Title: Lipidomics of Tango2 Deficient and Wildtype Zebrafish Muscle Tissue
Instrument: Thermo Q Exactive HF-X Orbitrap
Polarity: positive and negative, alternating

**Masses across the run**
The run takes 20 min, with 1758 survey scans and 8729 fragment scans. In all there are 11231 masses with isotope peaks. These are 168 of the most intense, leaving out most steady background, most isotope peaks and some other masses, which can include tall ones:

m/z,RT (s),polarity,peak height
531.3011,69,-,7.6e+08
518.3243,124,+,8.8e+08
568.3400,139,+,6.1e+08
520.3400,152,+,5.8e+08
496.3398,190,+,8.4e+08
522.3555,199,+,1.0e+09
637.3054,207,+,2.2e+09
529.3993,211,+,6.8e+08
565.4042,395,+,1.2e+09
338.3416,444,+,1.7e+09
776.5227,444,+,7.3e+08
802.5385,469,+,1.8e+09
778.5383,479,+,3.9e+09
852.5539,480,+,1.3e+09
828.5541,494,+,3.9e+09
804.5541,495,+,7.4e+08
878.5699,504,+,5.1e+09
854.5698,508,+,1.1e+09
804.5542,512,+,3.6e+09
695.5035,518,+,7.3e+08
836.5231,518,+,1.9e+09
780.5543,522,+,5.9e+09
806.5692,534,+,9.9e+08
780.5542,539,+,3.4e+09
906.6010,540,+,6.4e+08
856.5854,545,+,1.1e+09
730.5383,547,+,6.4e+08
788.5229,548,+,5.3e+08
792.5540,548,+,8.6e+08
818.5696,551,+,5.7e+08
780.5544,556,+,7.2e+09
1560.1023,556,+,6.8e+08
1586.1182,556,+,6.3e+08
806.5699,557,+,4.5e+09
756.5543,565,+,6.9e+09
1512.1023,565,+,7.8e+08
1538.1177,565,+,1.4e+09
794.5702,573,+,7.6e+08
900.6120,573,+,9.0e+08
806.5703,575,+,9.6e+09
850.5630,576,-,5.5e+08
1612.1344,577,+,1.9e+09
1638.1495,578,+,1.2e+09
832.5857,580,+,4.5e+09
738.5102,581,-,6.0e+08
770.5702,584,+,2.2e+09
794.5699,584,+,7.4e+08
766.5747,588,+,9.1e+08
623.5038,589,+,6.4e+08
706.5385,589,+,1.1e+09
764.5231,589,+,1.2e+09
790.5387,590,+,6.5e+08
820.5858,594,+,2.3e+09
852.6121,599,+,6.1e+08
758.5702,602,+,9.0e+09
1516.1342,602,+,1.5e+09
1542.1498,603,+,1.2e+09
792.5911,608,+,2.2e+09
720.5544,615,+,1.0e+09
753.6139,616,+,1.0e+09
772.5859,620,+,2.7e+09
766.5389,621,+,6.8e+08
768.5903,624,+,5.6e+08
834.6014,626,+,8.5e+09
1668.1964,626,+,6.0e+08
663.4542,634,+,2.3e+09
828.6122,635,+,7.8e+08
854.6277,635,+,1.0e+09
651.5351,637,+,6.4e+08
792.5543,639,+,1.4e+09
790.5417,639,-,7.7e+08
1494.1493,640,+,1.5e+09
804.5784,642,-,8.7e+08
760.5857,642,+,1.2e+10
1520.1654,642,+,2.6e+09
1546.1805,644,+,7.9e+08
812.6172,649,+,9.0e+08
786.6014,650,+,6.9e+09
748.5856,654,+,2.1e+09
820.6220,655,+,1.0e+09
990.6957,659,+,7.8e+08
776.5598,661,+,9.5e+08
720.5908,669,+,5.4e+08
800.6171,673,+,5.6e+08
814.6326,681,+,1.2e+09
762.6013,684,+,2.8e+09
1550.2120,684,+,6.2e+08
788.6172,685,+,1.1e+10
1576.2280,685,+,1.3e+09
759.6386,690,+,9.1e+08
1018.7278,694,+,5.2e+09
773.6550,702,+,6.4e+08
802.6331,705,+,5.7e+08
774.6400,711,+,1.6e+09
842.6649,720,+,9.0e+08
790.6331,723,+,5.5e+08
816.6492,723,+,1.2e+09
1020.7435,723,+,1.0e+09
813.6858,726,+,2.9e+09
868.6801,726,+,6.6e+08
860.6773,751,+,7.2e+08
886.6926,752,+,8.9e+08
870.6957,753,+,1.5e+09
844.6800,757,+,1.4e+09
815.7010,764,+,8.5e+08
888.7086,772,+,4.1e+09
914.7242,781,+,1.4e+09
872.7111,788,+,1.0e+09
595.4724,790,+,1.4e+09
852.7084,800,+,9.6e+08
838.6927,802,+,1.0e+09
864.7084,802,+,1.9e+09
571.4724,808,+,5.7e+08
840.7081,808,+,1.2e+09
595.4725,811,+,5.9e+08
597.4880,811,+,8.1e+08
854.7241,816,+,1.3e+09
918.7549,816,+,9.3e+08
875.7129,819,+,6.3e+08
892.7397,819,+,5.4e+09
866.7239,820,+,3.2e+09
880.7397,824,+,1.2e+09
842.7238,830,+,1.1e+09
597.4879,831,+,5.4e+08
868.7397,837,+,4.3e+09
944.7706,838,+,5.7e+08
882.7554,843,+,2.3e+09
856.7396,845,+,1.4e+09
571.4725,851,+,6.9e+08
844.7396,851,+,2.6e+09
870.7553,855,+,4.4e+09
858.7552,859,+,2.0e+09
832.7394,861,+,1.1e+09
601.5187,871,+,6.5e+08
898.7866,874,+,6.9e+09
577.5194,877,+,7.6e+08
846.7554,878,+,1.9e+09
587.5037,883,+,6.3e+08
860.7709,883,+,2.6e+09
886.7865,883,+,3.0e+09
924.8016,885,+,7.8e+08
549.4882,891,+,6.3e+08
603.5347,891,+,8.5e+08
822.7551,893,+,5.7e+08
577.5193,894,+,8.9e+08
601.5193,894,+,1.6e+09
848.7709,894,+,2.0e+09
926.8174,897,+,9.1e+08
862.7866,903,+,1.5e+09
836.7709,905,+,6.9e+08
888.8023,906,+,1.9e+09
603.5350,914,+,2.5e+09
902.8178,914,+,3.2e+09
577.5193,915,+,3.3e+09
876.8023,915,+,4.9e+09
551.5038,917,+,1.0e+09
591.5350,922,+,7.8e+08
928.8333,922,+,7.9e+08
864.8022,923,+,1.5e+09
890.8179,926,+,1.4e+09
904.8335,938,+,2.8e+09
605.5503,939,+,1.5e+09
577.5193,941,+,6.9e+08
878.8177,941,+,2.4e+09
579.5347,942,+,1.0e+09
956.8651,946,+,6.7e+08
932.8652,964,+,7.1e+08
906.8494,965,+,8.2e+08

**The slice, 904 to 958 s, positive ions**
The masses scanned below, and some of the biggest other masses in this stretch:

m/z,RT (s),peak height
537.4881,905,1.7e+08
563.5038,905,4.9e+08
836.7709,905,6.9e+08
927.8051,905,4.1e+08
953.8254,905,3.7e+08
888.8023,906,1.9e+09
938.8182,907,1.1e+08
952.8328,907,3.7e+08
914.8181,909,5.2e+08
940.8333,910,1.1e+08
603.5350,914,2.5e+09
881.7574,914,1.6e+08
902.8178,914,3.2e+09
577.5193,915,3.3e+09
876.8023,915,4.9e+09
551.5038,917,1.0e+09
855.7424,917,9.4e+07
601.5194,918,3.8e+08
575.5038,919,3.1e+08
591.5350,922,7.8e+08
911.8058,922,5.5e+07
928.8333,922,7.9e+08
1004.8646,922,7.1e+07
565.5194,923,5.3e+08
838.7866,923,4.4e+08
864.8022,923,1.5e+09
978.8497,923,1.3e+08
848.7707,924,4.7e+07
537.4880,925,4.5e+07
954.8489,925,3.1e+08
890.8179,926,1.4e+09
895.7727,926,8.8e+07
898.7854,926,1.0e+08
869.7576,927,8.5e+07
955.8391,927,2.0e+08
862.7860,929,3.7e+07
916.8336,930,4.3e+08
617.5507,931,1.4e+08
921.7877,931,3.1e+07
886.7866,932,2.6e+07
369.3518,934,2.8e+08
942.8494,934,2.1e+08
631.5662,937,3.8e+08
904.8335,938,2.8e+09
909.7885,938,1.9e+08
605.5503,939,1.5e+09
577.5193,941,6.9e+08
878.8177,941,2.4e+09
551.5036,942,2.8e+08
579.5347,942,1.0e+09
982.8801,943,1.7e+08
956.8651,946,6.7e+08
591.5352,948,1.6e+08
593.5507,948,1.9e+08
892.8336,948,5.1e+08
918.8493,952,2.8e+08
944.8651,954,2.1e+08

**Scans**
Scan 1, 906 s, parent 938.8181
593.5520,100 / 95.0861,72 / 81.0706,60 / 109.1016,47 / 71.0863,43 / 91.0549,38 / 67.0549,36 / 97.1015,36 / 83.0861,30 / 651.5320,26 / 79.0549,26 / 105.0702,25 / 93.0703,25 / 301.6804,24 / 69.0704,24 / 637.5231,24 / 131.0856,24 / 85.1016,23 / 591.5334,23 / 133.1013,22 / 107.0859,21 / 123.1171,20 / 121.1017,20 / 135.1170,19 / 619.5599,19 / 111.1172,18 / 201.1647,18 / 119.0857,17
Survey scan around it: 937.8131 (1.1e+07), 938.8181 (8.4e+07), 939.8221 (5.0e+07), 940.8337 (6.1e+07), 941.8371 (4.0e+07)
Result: C60H108NO6+; most likely C60H104O6 as [M+NH4]+. No structure assigned. (p = 0.97). Class: Glycerolipids.
Peaks:
- 637.5231 C42H69O4+
- 593.5520 C38H73O4+
- 201.1647 C15H21+
- 135.1170 C10H15+
- 133.1013 C10H13+
- 131.0856 C10H11+
- 123.1171 C9H15+
- 121.1017 C9H13+
- 119.0857 C9H11+
- 111.1172 C8H15+
- 109.1016 C8H13+
- 107.0859 C8H11+
- 105.0702 C8H9+
- 97.1015 C7H13+
- 95.0861 C7H11+
- 93.0703 C7H9+
- 91.0549 C7H7+
- 85.1016 C6H13+
- 83.0861 C6H11+
- 81.0706 C6H9+
- 79.0549 C6H7+
- 71.0863 C5H11+
- 69.0704 C5H9+
- 67.0549 C5H7+

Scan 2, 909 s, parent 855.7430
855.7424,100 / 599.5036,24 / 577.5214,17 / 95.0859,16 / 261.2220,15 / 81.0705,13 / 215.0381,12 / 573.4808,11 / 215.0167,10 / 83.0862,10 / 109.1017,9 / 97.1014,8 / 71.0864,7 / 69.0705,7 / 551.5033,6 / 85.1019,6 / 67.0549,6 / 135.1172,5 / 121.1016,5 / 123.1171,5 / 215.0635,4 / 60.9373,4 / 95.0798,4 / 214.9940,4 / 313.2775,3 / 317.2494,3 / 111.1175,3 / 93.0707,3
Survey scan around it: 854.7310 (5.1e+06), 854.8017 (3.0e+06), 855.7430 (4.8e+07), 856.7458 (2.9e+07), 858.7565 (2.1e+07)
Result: Best ion formula, uncertain: C55H99O6+. (p = 0.58).
Peaks:
- 855.7424 C55H99O6+ (precursor)
- 577.5214 C37H69O4+
- 317.2494 C21H33O2+
- 261.2220 C18H29O+
- 135.1172 C10H15+
- 123.1171 C9H15+
- 121.1016 C9H13+
- 111.1175 C8H15+
- 109.1017 C8H13+
- 97.1014 C7H13+
- 95.0859 C7H11+
- 93.0707 C7H9+
- 85.1019 C6H13+
- 83.0862 C6H11+
- 81.0705 C6H9+
- 71.0864 C5H11+
- 69.0705 C5H9+
- 67.0549 C5H7+

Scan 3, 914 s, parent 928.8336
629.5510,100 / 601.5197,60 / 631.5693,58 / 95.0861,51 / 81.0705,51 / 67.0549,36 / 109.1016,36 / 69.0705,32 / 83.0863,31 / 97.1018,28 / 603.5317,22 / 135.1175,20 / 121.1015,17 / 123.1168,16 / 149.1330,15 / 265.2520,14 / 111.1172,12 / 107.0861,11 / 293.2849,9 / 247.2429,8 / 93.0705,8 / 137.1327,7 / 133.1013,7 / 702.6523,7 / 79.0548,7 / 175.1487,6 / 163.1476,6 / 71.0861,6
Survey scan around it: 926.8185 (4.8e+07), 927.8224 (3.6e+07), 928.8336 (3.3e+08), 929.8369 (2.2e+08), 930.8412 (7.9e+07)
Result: Level 3: TG 56:4 | C59H106O6 | [M+NH4]+.
Peaks:
- 631.5693 C41H75O4+
- 629.5510 C41H73O4+
- 601.5197 C39H69O4+
- 293.2849 C20H37O+
- 247.2429 C18H31+
- 175.1487 C13H19+
- 149.1330 C11H17+
- 137.1327 C10H17+
- 135.1175 C10H15+
- 133.1013 C10H13+
- 123.1168 C9H15+
- 121.1015 C9H13+
- 111.1172 C8H15+
- 109.1016 C8H13+
- 107.0861 C8H11+
- 97.1018 C7H13+
- 95.0861 C7H11+
- 93.0705 C7H9+
- 83.0863 C6H11+
- 81.0705 C6H9+
- 79.0548 C6H7+
- 71.0861 C5H11+
- 69.0705 C5H9+
- 67.0549 C5H7+

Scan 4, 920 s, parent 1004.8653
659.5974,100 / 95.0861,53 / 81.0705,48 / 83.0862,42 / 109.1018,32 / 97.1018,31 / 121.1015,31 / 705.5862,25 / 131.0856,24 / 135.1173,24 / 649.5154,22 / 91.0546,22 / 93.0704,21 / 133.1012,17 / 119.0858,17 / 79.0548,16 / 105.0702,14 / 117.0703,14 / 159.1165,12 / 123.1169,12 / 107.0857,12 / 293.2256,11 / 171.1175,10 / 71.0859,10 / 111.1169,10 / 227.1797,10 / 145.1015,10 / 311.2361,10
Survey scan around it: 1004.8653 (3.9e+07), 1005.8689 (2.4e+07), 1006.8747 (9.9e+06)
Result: Composition C65H114NO6+; not identified further. (p = 0.98). Class: Glycerolipids.
Peaks:
- 705.5862 C47H77O4+
- 227.1797 C17H23+
- 171.1175 C13H15+
- 159.1165 C12H15+
- 145.1015 C11H13+
- 135.1173 C10H15+
- 133.1012 C10H13+
- 131.0856 C10H11+
- 123.1169 C9H15+
- 121.1015 C9H13+
- 119.0858 C9H11+
- 117.0703 C9H9+
- 111.1169 C8H15+
- 109.1018 C8H13+
- 107.0857 C8H11+
- 105.0702 C8H9+
- 97.1018 C7H13+
- 95.0861 C7H11+
- 93.0704 C7H9+
- 91.0546 C7H7+
- 83.0862 C6H11+
- 81.0705 C6H9+
- 79.0548 C6H7+
- 71.0859 C5H11+

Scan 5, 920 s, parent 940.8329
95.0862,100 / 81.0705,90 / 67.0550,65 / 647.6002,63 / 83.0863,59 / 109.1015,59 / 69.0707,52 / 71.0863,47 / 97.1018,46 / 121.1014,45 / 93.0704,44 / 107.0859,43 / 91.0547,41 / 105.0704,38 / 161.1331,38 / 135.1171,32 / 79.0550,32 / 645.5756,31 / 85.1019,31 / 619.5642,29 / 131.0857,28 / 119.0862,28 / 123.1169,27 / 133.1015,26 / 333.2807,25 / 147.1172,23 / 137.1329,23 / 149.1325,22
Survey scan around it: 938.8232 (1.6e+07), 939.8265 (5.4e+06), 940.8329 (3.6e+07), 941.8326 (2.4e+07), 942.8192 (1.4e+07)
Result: C60H110NO6+; most likely C60H106O6 as [M+NH4]+. No structure assigned. (p = 0.91).
Peaks:
- 647.6002 C42H79O4+
- 333.2807 C22H37O2+
- 161.1331 C12H17+
- 149.1325 C11H17+
- 147.1172 C11H15+
- 137.1329 C10H17+
- 135.1171 C10H15+
- 133.1015 C10H13+
- 131.0857 C10H11+
- 123.1169 C9H15+
- 121.1014 C9H13+
- 119.0862 C9H11+
- 109.1015 C8H13+
- 107.0859 C8H11+
- 105.0704 C8H9+
- 97.1018 C7H13+
- 95.0862 C7H11+
- 93.0704 C7H9+
- 91.0547 C7H7+
- 85.1019 C6H13+
- 83.0863 C6H11+
- 81.0705 C6H9+
- 79.0550 C6H7+
- 71.0863 C5H11+
- 69.0707 C5H9+
- 67.0550 C5H7+

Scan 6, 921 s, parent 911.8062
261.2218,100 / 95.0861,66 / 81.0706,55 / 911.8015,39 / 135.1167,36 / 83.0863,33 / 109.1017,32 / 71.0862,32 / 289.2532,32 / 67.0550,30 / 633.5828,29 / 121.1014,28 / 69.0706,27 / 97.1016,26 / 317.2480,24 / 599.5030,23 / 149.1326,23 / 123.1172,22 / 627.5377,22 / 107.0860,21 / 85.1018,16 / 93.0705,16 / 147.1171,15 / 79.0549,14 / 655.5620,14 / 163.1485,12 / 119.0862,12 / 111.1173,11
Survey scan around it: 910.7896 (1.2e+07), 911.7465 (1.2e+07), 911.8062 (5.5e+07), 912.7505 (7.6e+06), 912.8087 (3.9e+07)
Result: Comes out with scan 3, and the two masses fit one molecule, C59H106O6, as [M+NH4]+ there and [M+H]+ here. That would make the ion C59H107O6+.
Peaks:
- 911.8015 C59H107O6+ (precursor)
- 633.5828 C41H77O4+
- 627.5377 C41H71O4+
- 317.2480 C21H33O2+
- 289.2532 C20H33O+
- 261.2218 C18H29O+
- 163.1485 C12H19+
- 149.1326 C11H17+
- 147.1171 C11H15+
- 135.1167 C10H15+
- 123.1172 C9H15+
- 121.1014 C9H13+
- 119.0862 C9H11+
- 111.1173 C8H15+
- 109.1017 C8H13+
- 107.0860 C8H11+
- 97.1016 C7H13+
- 95.0861 C7H11+
- 93.0705 C7H9+
- 85.1018 C6H13+
- 83.0863 C6H11+
- 81.0706 C6H9+
- 79.0549 C6H7+
- 71.0862 C5H11+
- 69.0706 C5H9+
- 67.0550 C5H7+

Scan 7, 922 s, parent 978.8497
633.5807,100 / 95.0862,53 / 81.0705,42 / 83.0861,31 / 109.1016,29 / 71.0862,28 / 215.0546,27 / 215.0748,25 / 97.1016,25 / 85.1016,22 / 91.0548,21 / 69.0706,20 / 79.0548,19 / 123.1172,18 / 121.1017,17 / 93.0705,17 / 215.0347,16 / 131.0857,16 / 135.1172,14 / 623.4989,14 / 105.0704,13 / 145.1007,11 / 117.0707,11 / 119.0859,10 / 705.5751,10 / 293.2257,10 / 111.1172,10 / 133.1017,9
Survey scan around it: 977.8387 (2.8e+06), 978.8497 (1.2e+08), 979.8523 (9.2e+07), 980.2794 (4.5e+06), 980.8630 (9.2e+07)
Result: Composition C63H112NO6+; not identified further. (p = 1.00).
Peaks:
- 215.0748 C16H9N+•
- 215.0347 C12H7O4+
- 135.1172 C10H15+
- 133.1017 C10H13+
- 131.0857 C10H11+
- 123.1172 C9H15+
- 121.1017 C9H13+
- 119.0859 C9H11+
- 117.0707 C9H9+
- 111.1172 C8H15+
- 109.1016 C8H13+
- 105.0704 C8H9+
- 97.1016 C7H13+
- 95.0862 C7H11+
- 93.0705 C7H9+
- 91.0548 C7H7+
- 85.1016 C6H13+
- 83.0861 C6H11+
- 81.0705 C6H9+
- 79.0548 C6H7+
- 71.0862 C5H11+
- 69.0706 C5H9+

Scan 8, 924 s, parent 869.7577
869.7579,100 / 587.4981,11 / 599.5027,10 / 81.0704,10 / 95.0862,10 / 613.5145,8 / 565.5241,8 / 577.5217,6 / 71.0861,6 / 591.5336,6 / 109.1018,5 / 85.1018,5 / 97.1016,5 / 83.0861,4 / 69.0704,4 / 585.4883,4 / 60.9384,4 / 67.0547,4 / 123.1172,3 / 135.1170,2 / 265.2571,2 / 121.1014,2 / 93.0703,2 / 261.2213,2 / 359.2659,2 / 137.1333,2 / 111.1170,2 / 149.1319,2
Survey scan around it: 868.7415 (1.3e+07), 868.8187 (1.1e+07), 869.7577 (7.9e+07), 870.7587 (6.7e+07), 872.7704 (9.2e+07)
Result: Composition C54H102NaO6+; not identified further. (p = 0.93). Class: Glycerolipids.
Peaks:
- 869.7579 C54H102NaO6+ (precursor)
- 599.5027 C37H68NaO4+
- 591.5336 C36H72NaO4+
- 585.4883 C36H66NaO4+
- 577.5217 C37H69O4+
- 137.1333 C10H17+
- 135.1170 C10H15+
- 123.1172 C9H15+
- 121.1014 C9H13+
- 111.1170 C8H15+
- 109.1018 C8H13+
- 97.1016 C7H13+
- 95.0862 C7H11+
- 93.0703 C7H9+
- 85.1018 C6H13+
- 83.0861 C6H11+
- 81.0704 C6H9+
- 71.0861 C5H11+
- 69.0704 C5H9+
- 67.0547 C5H7+

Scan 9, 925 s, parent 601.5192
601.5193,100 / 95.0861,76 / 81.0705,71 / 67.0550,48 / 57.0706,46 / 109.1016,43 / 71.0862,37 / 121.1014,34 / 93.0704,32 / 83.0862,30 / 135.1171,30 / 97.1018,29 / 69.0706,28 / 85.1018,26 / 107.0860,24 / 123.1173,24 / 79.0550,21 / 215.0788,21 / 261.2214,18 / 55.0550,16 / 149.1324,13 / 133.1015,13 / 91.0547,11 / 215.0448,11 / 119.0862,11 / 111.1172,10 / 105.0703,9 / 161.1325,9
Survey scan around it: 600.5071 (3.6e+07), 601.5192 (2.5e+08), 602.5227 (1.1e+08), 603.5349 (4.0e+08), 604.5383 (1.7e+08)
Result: C39H69O4+; most likely C39H70O5 as [M+H-H2O]+. No structure assigned. (p = 0.89).
Peaks:
- 601.5193 C39H69O4+ (precursor)
- 161.1325 C12H17+
- 149.1324 C11H17+
- 135.1171 C10H15+
- 133.1015 C10H13+
- 123.1173 C9H15+
- 121.1014 C9H13+
- 119.0862 C9H11+
- 111.1172 C8H15+
- 109.1016 C8H13+
- 107.0860 C8H11+
- 105.0703 C8H9+
- 97.1018 C7H13+
- 95.0861 C7H11+
- 93.0704 C7H9+
- 91.0547 C7H7+
- 85.1018 C6H13+
- 83.0862 C6H11+
- 81.0705 C6H9+
- 79.0550 C6H7+
- 71.0862 C5H11+
- 69.0706 C5H9+
- 67.0550 C5H7+
- 57.0706 C4H9+
- 55.0550 C4H7+

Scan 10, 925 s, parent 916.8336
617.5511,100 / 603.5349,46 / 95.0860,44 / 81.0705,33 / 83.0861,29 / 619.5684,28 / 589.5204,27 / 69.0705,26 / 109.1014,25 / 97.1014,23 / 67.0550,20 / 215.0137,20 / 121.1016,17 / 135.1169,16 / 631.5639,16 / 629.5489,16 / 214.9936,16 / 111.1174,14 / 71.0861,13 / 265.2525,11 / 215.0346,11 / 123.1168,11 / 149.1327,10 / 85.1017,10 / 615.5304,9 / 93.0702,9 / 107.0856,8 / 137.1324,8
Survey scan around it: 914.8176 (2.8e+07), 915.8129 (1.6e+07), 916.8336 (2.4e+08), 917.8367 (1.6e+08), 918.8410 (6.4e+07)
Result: triacylglycerol; TG 55:3; C58H106O6; [M+NH4]+. Only the total of carbons and double bonds is known.
Peaks:
- 619.5684 C40H75O4+
- 617.5511 C40H73O4+
- 589.5204 C38H69O4+
- 149.1327 C11H17+
- 137.1324 C10H17+
- 135.1169 C10H15+
- 123.1168 C9H15+
- 121.1016 C9H13+
- 111.1174 C8H15+
- 109.1014 C8H13+
- 107.0856 C8H11+
- 97.1014 C7H13+
- 95.0860 C7H11+
- 93.0702 C7H9+
- 85.1017 C6H13+
- 83.0861 C6H11+
- 81.0705 C6H9+
- 71.0861 C5H11+
- 69.0705 C5H9+
- 67.0550 C5H7+

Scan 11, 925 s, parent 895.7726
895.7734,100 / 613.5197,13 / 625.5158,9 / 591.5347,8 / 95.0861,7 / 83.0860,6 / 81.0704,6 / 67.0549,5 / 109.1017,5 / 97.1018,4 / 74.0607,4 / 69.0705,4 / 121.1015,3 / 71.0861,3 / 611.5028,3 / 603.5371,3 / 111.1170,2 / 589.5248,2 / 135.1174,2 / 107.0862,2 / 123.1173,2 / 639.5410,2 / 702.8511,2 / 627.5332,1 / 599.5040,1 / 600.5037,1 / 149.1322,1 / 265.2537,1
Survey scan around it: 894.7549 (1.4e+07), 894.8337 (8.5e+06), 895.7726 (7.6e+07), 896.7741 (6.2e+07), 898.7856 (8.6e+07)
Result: C56H104NaO6+; most likely C56H104O6 as [M+Na]+. No structure assigned. (p = 0.90). Class: Glycerolipids.
Peaks:
- 895.7734 C56H104NaO6+ (precursor)
- 627.5332 C39H72NaO4+
- 611.5028 C38H68NaO4+
- 591.5347 C36H72NaO4+
- 265.2537 C18H33O+
- 149.1322 C11H17+
- 135.1174 C10H15+
- 123.1173 C9H15+
- 121.1015 C9H13+
- 111.1170 C8H15+
- 109.1017 C8H13+
- 107.0862 C8H11+
- 97.1018 C7H13+
- 95.0861 C7H11+
- 83.0860 C6H11+
- 81.0704 C6H9+
- 71.0861 C5H11+
- 69.0705 C5H9+
- 67.0549 C5H7+

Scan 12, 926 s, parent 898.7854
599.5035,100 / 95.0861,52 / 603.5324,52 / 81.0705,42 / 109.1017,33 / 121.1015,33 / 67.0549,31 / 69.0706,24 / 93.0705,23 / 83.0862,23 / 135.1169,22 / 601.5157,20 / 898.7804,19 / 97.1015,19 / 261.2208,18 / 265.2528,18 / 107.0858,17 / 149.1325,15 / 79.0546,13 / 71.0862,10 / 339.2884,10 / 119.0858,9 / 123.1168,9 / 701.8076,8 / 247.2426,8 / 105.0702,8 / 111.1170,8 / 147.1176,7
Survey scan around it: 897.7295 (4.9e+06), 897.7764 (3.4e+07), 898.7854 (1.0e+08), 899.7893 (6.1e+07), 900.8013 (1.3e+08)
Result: Composition C57H104NO6+; not identified further. (p = 1.00).
Peaks:
- 898.7804 C57H104NO6+ (precursor)
- 265.2528 C18H33O+
- 247.2426 C18H31+
- 149.1325 C11H17+
- 147.1176 C11H15+
- 135.1169 C10H15+
- 123.1168 C9H15+
- 121.1015 C9H13+
- 119.0858 C9H11+
- 111.1170 C8H15+
- 109.1017 C8H13+
- 107.0858 C8H11+
- 105.0702 C8H9+
- 97.1015 C7H13+
- 95.0861 C7H11+
- 93.0705 C7H9+
- 83.0862 C6H11+
- 81.0705 C6H9+
- 79.0546 C6H7+
- 71.0862 C5H11+
- 69.0706 C5H9+
- 67.0549 C5H7+

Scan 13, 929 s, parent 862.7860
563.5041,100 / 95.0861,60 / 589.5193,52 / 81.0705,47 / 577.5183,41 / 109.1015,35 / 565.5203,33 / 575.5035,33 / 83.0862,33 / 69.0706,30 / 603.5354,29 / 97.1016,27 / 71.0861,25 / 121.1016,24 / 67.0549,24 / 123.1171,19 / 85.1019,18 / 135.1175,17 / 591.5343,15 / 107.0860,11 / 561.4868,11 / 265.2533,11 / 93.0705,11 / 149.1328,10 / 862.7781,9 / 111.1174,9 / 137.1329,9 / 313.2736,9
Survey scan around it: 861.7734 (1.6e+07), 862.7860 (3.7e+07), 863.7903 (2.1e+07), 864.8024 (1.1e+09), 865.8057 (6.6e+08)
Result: triacylglycerol; TG 51:2; C54H100O6; [M+NH4]+. Sum composition; the individual chains are not resolved.
Peaks:
- 603.5354 C39H71O4+
- 565.5203 C36H69O4+
- 563.5041 C36H67O4+
- 265.2533 C18H33O+
- 149.1328 C11H17+
- 137.1329 C10H17+
- 135.1175 C10H15+
- 123.1171 C9H15+
- 121.1016 C9H13+
- 111.1174 C8H15+
- 109.1015 C8H13+
- 107.0860 C8H11+
- 97.1016 C7H13+
- 95.0861 C7H11+
- 93.0705 C7H9+
- 85.1019 C6H13+
- 83.0862 C6H11+
- 81.0705 C6H9+
- 71.0861 C5H11+
- 69.0706 C5H9+
- 67.0549 C5H7+

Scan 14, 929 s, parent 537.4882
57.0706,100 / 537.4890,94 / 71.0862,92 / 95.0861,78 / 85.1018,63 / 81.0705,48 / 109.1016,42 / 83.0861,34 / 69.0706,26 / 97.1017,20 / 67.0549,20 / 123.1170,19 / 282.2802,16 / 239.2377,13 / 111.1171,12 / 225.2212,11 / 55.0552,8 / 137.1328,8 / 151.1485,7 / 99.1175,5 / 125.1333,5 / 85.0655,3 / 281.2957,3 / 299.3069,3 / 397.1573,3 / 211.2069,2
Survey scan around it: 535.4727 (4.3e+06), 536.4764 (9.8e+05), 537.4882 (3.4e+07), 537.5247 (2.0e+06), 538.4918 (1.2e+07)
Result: Best ion formula, uncertain: C34H65O4+.
Peaks:
- 537.4890 C34H65O4+ (precursor)
- 239.2377 C16H31O+
- 151.1485 C11H19+
- 137.1328 C10H17+
- 125.1333 C9H17+
- 123.1170 C9H15+
- 111.1171 C8H15+
- 109.1016 C8H13+
- 99.1175 C7H15+
- 97.1017 C7H13+
- 95.0861 C7H11+
- 85.1018 C6H13+
- 83.0861 C6H11+
- 81.0705 C6H9+
- 71.0862 C5H11+
- 69.0706 C5H9+
- 67.0549 C5H7+
- 57.0706 C4H9+
- 55.0552 C4H7+

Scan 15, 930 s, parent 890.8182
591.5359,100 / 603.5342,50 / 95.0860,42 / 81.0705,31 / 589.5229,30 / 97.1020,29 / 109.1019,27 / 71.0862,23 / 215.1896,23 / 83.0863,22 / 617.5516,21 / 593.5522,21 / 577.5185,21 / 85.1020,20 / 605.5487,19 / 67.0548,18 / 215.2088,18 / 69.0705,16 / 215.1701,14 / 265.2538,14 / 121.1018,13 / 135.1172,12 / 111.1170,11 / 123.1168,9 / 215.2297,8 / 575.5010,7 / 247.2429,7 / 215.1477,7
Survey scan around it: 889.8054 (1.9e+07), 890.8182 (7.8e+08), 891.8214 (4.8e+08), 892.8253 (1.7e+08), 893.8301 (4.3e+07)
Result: Appears at about the same time as scan 11, and the two masses fit one molecule, C56H104O6, as [M+Na]+ there and [M+NH4]+ here. So this ion is probably C56H108NO6+.
Peaks:
- 617.5516 C40H73O4+
- 593.5522 C38H73O4+
- 591.5359 C38H71O4+
- 589.5229 C38H69O4+
- 265.2538 C18H33O+
- 247.2429 C18H31+
- 135.1172 C10H15+
- 123.1168 C9H15+
- 121.1018 C9H13+
- 111.1170 C8H15+
- 109.1019 C8H13+
- 97.1020 C7H13+
- 95.0860 C7H11+
- 85.1020 C6H13+
- 83.0863 C6H11+
- 81.0705 C6H9+
- 71.0862 C5H11+
- 69.0705 C5H9+
- 67.0548 C5H7+

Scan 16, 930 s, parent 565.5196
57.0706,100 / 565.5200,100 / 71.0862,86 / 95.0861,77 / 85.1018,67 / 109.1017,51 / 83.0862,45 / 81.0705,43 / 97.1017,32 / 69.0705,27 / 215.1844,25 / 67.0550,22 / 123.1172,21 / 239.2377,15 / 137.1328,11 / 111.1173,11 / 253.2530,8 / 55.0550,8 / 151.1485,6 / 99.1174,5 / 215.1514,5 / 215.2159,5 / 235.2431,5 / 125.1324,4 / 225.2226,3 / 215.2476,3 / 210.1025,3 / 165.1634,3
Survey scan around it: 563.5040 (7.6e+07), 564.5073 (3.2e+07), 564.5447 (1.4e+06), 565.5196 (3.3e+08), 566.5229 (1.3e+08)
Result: Composition C36H69O4+; not identified further. (p = 0.93). Class: Glycerolipids.
Peaks:
- 565.5200 C36H69O4+ (precursor)
- 253.2530 C17H33O+
- 239.2377 C16H31O+
- 235.2431 C17H31+
- 151.1485 C11H19+
- 137.1328 C10H17+
- 125.1324 C9H17+
- 123.1172 C9H15+
- 111.1173 C8H15+
- 109.1017 C8H13+
- 99.1174 C7H15+
- 97.1017 C7H13+
- 95.0861 C7H11+
- 85.1018 C6H13+
- 83.0862 C6H11+
- 81.0705 C6H9+
- 71.0862 C5H11+
- 69.0705 C5H9+
- 67.0550 C5H7+
- 57.0706 C4H9+
- 55.0550 C4H7+

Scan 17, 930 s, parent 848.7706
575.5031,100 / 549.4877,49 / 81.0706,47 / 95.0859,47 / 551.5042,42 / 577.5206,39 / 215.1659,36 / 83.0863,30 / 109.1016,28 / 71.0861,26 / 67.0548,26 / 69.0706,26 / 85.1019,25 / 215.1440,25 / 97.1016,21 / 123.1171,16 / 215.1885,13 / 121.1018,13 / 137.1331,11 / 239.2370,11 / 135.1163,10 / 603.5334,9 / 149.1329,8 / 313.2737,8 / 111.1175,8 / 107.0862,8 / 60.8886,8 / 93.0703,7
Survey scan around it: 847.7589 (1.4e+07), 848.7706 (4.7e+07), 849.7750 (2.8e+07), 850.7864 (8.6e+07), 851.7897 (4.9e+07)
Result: [M+NH4]+ of TG 50:2, C53H98O6 (rule-based lipid annotation).
Peaks:
- 577.5206 C37H69O4+
- 551.5042 C35H67O4+
- 239.2370 C16H31O+
- 215.1659 C12H23O3+
- 215.1440 C15H19O+
- 149.1329 C11H17+
- 137.1331 C10H17+
- 123.1171 C9H15+
- 121.1018 C9H13+
- 111.1175 C8H15+
- 109.1016 C8H13+
- 107.0862 C8H11+
- 97.1016 C7H13+
- 95.0859 C7H11+
- 93.0703 C7H9+
- 85.1019 C6H13+
- 83.0863 C6H11+
- 81.0706 C6H9+
- 71.0861 C5H11+
- 69.0706 C5H9+
- 67.0548 C5H7+

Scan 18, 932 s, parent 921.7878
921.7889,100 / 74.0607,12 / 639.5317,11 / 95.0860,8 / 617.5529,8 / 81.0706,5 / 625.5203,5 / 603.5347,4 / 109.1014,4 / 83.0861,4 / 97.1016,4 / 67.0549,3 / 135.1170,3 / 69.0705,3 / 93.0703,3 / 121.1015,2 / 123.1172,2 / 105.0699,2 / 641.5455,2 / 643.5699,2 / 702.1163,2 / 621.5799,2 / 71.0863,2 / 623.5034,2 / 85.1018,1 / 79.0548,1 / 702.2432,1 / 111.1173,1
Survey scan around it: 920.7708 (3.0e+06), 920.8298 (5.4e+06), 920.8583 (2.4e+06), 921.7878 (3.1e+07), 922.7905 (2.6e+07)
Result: Elutes with scan 10, and together they fit one molecule, C58H106O6, as [M+NH4]+ there and [M+Na]+ here. The ion is then C58H106NaO6+.
Peaks:
- 921.7889 C58H106NaO6+ (precursor)
- 643.5699 C42H75O4+
- 623.5034 C39H68NaO4+
- 621.5799 C38H78NaO4+
- 603.5347 C37H72NaO4+
- 135.1170 C10H15+
- 123.1172 C9H15+
- 121.1015 C9H13+
- 111.1173 C8H15+
- 109.1014 C8H13+
- 105.0699 C8H9+
- 97.1016 C7H13+
- 95.0860 C7H11+
- 93.0703 C7H9+
- 85.1018 C6H13+
- 83.0861 C6H11+
- 81.0706 C6H9+
- 79.0548 C6H7+
- 71.0863 C5H11+
- 69.0705 C5H9+
- 67.0549 C5H7+

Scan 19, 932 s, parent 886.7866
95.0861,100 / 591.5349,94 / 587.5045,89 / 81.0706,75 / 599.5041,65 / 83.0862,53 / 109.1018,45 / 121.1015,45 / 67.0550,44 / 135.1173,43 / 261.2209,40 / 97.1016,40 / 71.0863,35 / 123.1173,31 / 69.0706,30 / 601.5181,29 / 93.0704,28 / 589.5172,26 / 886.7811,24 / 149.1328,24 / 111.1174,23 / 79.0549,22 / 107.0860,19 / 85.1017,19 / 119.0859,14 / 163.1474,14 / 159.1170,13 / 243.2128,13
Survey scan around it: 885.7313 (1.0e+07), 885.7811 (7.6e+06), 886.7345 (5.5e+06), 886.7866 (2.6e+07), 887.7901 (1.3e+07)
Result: [M+NH4]+ of TG 53:4, C56H100O6 (rule-based lipid annotation).
Peaks:
- 886.7811 C56H104NO6+ (precursor)
- 599.5041 C39H67O4+
- 587.5045 C38H67O4+
- 243.2128 C18H27+
- 159.1170 C12H15+
- 149.1328 C11H17+
- 135.1173 C10H15+
- 123.1173 C9H15+
- 121.1015 C9H13+
- 119.0859 C9H11+
- 111.1174 C8H15+
- 109.1018 C8H13+
- 107.0860 C8H11+
- 97.1016 C7H13+
- 95.0861 C7H11+
- 93.0704 C7H9+
- 85.1017 C6H13+
- 83.0862 C6H11+
- 81.0706 C6H9+
- 79.0549 C6H7+
- 71.0863 C5H11+
- 69.0706 C5H9+
- 67.0550 C5H7+

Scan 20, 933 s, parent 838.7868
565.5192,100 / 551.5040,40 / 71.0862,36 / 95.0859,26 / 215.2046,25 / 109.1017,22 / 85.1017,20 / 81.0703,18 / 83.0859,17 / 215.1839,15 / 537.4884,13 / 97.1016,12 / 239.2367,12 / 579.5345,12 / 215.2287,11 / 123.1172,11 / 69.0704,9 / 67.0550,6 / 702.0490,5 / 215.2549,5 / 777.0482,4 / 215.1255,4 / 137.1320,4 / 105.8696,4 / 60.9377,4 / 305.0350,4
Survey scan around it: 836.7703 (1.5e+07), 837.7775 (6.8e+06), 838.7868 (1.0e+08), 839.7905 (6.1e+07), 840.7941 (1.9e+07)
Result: Lipid: TG 49:0 (C52H100O6, [M+NH4]+).
Peaks:
- 551.5040 C35H67O4+
- 537.4884 C34H65O4+
- 123.1172 C9H15+
- 109.1017 C8H13+
- 97.1016 C7H13+
- 95.0859 C7H11+
- 85.1017 C6H13+
- 83.0859 C6H11+
- 81.0703 C6H9+
- 71.0862 C5H11+
- 69.0704 C5H9+
- 67.0550 C5H7+

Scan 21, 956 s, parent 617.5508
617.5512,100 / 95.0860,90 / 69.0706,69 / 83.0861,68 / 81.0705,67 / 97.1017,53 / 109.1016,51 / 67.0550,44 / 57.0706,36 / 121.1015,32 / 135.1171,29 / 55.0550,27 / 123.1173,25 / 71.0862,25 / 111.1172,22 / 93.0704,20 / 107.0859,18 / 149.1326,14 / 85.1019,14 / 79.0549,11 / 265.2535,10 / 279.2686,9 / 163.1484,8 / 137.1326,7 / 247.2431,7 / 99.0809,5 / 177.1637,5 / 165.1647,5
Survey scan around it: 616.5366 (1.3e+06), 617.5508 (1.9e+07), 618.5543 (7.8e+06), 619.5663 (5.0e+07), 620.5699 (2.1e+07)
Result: This mass peaks at the same time as that of scan 10, which has this ion among its fragments, so it may be a piece formed before the scan. Going by this scan only: Best ion formula, uncertain: C40H73O4+.
Peaks:
- 617.5512 C40H73O4+ (precursor)
- 279.2686 C19H35O+
- 265.2535 C18H33O+
- 247.2431 C18H31+
- 177.1637 C13H21+
- 165.1647 C12H21+
- 163.1484 C12H19+
- 149.1326 C11H17+
- 137.1326 C10H17+
- 135.1171 C10H15+
- 123.1173 C9H15+
- 121.1015 C9H13+
- 111.1172 C8H15+
- 109.1016 C8H13+
- 107.0859 C8H11+
- 99.0809 C6H11O+
- 97.1017 C7H13+
- 95.0860 C7H11+
- 93.0704 C7H9+
- 85.1019 C6H13+
- 83.0861 C6H11+
- 81.0705 C6H9+
- 79.0549 C6H7+
- 71.0862 C5H11+
- 69.0706 C5H9+
- 67.0550 C5H7+
- 57.0706 C4H9+
- 55.0550 C4H7+

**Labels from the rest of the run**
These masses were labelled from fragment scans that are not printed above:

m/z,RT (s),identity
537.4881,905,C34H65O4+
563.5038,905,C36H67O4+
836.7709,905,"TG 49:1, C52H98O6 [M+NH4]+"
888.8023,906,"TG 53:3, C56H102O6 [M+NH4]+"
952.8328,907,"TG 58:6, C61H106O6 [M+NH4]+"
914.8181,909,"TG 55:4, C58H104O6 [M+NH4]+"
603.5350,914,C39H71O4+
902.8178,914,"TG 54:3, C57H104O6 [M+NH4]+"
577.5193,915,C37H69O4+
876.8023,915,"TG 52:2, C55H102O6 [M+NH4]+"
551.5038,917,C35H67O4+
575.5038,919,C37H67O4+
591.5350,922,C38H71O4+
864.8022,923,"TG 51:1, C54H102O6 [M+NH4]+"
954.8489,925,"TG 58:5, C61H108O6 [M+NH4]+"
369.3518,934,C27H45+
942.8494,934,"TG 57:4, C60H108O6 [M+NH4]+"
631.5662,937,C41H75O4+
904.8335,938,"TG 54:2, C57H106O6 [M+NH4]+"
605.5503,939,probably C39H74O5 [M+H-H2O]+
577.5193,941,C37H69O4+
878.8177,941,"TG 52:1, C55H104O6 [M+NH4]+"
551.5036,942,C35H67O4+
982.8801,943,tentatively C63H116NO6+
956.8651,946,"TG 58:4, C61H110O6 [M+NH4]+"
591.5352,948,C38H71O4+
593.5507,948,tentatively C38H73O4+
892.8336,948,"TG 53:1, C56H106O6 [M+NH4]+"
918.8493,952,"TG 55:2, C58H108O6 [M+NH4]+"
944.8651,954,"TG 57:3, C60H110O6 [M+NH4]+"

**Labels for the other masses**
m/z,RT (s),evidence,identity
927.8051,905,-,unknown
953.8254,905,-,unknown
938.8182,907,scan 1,probably C60H104O6 [M+NH4]+
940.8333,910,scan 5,probably C60H106O6 [M+NH4]+
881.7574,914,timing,probably [M+Na]+ of the molecule that gives 876.8023 (TG 52:2)
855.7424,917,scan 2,tentatively C55H99O6+
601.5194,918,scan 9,probably C39H70O5 [M+H-H2O]+
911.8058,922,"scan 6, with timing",probably [M+H]+ of the molecule that gives 928.8333 (TG 56:4)
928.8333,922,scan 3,"TG 56:4, C59H106O6 [M+NH4]+"
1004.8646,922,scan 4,C65H114NO6+
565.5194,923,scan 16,C36H69O4+
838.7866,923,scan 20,"TG 49:0, C52H100O6 [M+NH4]+"
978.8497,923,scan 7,C63H112NO6+
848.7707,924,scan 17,"TG 50:2, C53H98O6 [M+NH4]+"
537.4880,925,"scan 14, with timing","C34H65O4+, probably an in-source fragment of the molecule that gives 838.7866 (TG 49:0)"
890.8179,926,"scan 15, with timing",probably [M+NH4]+ of the molecule that gives 895.7727 (C56H104O6)
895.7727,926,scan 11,probably C56H104O6 [M+Na]+
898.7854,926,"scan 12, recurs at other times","C57H104NO6+ (perhaps background, or a peak's tail)"
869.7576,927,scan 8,C54H102NaO6+
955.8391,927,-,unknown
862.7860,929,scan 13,"TG 51:2, C54H100O6 [M+NH4]+"
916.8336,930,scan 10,"TG 55:3, C58H106O6 [M+NH4]+"
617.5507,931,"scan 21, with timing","C40H73O4+, probably an in-source fragment of the molecule that gives 916.8336 (TG 55:3)"
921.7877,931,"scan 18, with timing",probably [M+Na]+ of the molecule that gives 916.8336 (TG 55:3)
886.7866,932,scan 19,"TG 53:4, C56H100O6 [M+NH4]+"
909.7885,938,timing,probably [M+Na]+ of the molecule that gives 904.8335 (TG 54:2)
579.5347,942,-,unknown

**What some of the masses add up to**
- At 915 s, 2 masses probably come from one molecule, TG 52:2 (C55H102O6): 876.8023 [M+NH4]+ and 881.7574 [M+Na]+.
- At 922 s, 2 masses probably come from one molecule, TG 56:4 (C59H106O6): 928.8333 [M+NH4]+ and 911.8058 [M+H]+.
- At 923 s, 2 masses probably come from one molecule, TG 49:0 (C52H100O6): 838.7866 [M+NH4]+ and 537.4880 fragment.
- At 926 s, 2 masses probably come from one molecule, C56H104O6: 895.7727 [M+Na]+ and 890.8179 [M+NH4]+.
- At 930 s, 3 masses probably come from one molecule, TG 55:3 (C58H106O6): 916.8336 [M+NH4]+, 921.7877 [M+Na]+ and 617.5507 fragment.
- At 938 s, 2 masses probably come from one molecule, TG 54:2 (C57H106O6): 904.8335 [M+NH4]+ and 909.7885 [M+Na]+.